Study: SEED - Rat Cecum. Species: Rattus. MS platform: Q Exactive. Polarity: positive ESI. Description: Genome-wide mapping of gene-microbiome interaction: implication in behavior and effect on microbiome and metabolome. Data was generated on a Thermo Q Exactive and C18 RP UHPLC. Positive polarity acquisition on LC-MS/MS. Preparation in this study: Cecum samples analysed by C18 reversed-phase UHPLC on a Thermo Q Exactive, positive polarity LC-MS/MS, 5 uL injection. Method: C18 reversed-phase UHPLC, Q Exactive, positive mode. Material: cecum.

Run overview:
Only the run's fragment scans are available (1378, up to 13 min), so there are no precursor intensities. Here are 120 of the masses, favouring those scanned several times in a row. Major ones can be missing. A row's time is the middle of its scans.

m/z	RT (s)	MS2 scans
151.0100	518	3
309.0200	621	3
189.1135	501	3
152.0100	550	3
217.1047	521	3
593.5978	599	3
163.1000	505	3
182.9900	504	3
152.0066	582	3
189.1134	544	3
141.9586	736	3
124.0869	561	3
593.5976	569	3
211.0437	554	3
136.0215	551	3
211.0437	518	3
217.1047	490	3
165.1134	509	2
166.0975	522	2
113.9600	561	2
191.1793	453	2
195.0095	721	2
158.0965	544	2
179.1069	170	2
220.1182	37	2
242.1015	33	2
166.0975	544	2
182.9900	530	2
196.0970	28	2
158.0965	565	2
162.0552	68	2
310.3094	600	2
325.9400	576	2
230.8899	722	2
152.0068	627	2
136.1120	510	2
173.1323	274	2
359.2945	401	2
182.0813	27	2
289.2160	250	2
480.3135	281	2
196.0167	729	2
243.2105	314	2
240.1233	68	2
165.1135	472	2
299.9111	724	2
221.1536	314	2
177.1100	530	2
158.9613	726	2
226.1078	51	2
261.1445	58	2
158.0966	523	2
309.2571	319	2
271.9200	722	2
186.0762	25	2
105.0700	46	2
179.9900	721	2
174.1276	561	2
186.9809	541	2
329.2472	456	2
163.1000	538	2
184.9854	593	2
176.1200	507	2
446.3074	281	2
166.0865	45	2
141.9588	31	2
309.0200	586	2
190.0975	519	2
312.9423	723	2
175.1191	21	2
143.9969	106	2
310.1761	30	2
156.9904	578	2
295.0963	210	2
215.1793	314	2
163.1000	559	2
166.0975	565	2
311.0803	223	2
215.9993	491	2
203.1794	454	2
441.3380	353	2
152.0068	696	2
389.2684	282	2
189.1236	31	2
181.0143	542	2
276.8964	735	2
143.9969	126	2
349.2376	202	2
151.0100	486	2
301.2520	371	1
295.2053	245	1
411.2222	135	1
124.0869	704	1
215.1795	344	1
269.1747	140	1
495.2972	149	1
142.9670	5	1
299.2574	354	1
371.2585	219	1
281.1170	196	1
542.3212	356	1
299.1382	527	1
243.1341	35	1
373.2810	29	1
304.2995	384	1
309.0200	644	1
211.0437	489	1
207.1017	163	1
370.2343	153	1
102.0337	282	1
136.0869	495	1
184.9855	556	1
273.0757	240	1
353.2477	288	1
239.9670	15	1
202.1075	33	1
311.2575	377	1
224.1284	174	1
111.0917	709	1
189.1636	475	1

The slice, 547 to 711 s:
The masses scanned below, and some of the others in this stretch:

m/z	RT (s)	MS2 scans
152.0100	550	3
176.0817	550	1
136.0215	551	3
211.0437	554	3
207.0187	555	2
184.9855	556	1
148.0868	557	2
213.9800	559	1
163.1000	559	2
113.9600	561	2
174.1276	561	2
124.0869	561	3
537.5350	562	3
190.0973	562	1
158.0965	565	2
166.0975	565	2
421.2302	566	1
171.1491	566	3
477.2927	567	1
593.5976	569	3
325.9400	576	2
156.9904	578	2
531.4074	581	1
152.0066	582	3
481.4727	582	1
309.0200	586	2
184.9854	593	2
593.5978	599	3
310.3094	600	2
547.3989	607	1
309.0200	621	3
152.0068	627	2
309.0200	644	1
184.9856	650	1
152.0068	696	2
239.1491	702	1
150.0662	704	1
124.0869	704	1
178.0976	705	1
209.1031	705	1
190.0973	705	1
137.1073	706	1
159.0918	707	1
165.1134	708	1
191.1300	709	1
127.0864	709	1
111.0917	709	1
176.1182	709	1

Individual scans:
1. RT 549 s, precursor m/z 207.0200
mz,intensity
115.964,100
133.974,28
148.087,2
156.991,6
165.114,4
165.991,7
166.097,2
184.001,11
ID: Likely inorganic or metal-containing ion. A better scan would help confirm this.

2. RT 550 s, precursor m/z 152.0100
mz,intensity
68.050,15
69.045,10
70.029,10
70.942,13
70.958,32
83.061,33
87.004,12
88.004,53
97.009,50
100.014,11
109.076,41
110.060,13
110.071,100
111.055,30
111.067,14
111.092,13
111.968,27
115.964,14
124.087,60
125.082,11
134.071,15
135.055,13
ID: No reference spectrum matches. No formula scored well. Low-mass fragments fit 70.029 C3H4NO+, 68.050 C4H6N+.

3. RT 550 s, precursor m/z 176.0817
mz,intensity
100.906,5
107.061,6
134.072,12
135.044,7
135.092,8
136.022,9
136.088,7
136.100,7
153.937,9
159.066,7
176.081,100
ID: Ion formula C9H10N3O+; adduct and structure open. A better scan would help confirm this.

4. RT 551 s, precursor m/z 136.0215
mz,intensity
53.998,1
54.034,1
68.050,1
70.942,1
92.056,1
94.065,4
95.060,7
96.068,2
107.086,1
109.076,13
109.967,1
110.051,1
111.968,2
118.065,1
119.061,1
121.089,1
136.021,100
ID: Ion formula probably C7H6NS+.

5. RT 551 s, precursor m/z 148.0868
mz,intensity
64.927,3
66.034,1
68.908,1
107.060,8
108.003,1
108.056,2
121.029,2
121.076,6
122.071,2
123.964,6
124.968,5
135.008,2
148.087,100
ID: Ion formula C8H10N3+; adduct and structure open.

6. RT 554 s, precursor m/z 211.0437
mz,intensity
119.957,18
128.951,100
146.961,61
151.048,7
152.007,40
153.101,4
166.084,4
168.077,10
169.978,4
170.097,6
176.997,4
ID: Likely inorganic or metal-containing ion.

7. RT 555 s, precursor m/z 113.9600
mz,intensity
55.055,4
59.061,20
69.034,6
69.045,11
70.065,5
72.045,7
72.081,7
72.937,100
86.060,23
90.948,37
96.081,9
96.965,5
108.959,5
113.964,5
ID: Likely inorganic or metal-containing ion.

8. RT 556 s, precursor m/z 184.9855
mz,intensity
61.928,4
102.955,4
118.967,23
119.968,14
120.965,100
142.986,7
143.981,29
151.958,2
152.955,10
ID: Likely inorganic or metal-containing ion.

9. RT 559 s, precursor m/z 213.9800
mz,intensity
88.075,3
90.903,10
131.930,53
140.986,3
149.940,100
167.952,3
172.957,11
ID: Likely inorganic or metal-containing ion.

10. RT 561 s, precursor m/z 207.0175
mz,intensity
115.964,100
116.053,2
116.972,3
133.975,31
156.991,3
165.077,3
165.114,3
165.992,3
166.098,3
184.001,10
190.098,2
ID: Likely inorganic or metal-containing ion. A better scan would help confirm this.

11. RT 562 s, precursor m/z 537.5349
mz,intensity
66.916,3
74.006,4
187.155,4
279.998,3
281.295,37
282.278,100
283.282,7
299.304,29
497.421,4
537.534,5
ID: [M+H]+ of C34H68N2O2; a weak lead is N-[2-(hexadecanoylamino)ethyl]hexadecanamide, CCCCCCCCCCCCCCCC(=O)NCCNC(=O)CCCCCCCCCCCCCCC or something close to it. Likely class: Fatty Acyls.
Annotated peaks: m/z 281.295 C18H37N2+ | m/z 282.278 C18H36NO+ | m/z 537.534 C34H69N2O2+ (precursor)

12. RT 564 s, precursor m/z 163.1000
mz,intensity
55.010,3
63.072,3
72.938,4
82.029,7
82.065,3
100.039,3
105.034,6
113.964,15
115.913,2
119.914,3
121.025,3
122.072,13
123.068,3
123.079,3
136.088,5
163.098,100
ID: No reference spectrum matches. No formula scored well.

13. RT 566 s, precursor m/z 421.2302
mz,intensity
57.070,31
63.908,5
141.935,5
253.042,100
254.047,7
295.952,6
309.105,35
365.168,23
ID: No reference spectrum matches. No formula scored well. Precursor loses C4H8 to 365.168. Low-mass fragments fit 57.070 C4H9+.

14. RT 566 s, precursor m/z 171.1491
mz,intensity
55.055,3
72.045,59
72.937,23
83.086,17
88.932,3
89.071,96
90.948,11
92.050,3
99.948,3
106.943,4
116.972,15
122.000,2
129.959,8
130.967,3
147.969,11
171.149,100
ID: [M+H]+ of C9H18N2O; best candidate, uncertain: 3-Cyclohexyl-1,1-dimethylurea, CN(C)C(=O)NC1CCCCC1.
Possible structures for C9H18N2O [M+H]+ (probability): 3-Cyclohexyl-1,1-dimethylurea, CN(C)C(=O)NC1CCCCC1 (59%) | not listed (41%)
Annotated peaks: m/z 72.045 C3H6NO+ (C6H13N lost) | m/z 83.086 C6H11+ (C3H8N2O lost) | m/z 89.071 C3H9N2O+ (C6H10 lost) | m/z 171.149 C9H19N2O+ (precursor)

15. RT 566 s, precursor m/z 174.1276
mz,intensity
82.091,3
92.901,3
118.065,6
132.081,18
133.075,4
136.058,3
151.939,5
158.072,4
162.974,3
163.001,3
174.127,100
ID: C12H16N+; most likely C12H15N as [M+H]+. No structure assigned.

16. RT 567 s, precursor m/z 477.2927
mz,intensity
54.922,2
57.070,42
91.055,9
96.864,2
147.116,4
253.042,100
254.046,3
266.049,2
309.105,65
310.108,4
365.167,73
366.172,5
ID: Ion formula probably C28H43FO3P+.
Possible structures for C28H42FO3P [M+H]+ (probability): CC(C)(C)c1ccc(OP(=O)(F)Oc2ccc(C(C)(C)C)cc2C(C)(C)C)c(C(C)(C)C)c1 (49%) | not listed (51%)
Annotated peaks: m/z 57.070 C4H9+ | m/z 253.042 C12H11FO3P+ | m/z 309.105 C16H19FO3P+ (C12H24 lost) | m/z 365.167 C20H27FO3P+ (C8H16 lost)

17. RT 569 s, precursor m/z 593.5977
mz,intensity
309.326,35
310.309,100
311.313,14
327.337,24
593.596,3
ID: Ion formula C38H77N2O2+; adduct and structure open.

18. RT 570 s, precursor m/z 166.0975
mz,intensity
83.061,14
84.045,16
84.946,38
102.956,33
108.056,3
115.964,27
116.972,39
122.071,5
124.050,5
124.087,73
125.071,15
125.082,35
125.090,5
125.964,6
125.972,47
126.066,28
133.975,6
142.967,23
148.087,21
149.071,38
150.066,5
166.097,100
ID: C8H12N3O+; most likely C8H11N3O as [M+H]+. No structure assigned.

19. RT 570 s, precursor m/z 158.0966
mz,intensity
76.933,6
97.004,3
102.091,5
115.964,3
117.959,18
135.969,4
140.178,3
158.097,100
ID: Likely inorganic or metal-containing ion.

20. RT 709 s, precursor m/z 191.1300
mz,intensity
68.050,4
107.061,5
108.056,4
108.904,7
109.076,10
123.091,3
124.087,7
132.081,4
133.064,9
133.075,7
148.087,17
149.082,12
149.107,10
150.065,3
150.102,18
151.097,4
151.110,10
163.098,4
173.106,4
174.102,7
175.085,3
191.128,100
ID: Ion formula C10H15N4+; adduct and structure open.
Annotated peaks: m/z 68.050 C4H6N+ (C6H9N3 lost) | m/z 107.061 C6H7N2+ (C4H8N2 lost) | m/z 108.056 C5H6N3+ (C5H9N lost) | m/z 109.076 C6H9N2+ (C4H6N2 lost) | m/z 123.091 C7H11N2+ (C3H4N2 lost) | m/z 124.087 C6H10N3+ (C4H5N lost) | m/z 132.081 C9H10N+ (CH5N3 lost) | m/z 133.064 C7H7N3+• | m/z 133.075 C8H9N2+ (C2H6N2 lost) | m/z 148.087 C8H10N3+ (C2H5N lost) | m/z 149.082 C7H9N4+ (C3H6 lost) | m/z 149.107 C9H13N2+ (CH2N2 lost) | m/z 150.102 C8H12N3+ (C2H3N lost) | m/z 151.097 C7H11N4+ (C3H4 lost) | m/z 151.110 C8H13N3+• | m/z 163.098 C8H11N4+ (C2H4 lost) | m/z 174.102 C10H12N3+ (NH3 lost) | m/z 191.128 C10H15N4+ (precursor)

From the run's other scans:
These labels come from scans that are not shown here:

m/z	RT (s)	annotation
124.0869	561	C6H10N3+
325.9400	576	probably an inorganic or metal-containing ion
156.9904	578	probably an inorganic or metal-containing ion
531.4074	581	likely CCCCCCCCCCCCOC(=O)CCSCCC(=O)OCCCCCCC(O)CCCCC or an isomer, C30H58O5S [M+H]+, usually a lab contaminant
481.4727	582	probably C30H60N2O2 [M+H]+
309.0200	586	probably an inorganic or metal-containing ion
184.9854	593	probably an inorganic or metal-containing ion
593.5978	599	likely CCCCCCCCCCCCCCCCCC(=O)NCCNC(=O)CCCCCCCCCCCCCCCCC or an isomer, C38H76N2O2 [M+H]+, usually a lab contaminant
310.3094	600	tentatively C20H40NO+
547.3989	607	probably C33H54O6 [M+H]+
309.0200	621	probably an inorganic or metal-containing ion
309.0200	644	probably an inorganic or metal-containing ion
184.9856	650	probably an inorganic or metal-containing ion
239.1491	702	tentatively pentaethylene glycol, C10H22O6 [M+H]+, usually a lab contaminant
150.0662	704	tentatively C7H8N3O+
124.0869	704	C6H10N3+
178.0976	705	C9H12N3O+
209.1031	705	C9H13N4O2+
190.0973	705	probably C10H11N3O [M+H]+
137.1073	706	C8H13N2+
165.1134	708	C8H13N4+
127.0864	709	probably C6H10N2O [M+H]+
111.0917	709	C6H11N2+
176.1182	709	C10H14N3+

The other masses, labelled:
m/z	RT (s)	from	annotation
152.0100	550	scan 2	no label
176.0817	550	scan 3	probably C9H10N3O+
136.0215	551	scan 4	tentatively C7H6NS+
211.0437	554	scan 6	probably an inorganic or metal-containing ion
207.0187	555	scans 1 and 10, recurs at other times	probably an inorganic or metal-containing ion (perhaps background, or a peak's tail)
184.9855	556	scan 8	probably an inorganic or metal-containing ion
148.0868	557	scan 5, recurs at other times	probably C8H10N3+ (perhaps background, or a peak's tail)
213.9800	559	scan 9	probably an inorganic or metal-containing ion
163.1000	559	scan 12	no label
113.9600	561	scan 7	probably an inorganic or metal-containing ion
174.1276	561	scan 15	probably C12H15N [M+H]+
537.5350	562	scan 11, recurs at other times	tentatively N-[2-(hexadecanoylamino)ethyl]hexadecanamide or an isomer, C34H68N2O2 [M+H]+, usually a lab contaminant (perhaps background, or a peak's tail)
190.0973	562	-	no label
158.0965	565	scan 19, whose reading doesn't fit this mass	no label
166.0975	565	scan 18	probably C8H11N3O [M+H]+
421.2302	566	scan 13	no label
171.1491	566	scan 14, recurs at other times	tentatively 3-Cyclohexyl-1,1-dimethylurea, C9H18N2O [M+H]+ (perhaps background, or a peak's tail)
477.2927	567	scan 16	tentatively C28H43FO3P+
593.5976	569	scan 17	probably C38H77N2O2+
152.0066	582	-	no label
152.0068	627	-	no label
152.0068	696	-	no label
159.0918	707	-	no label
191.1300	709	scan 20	C10H15N4+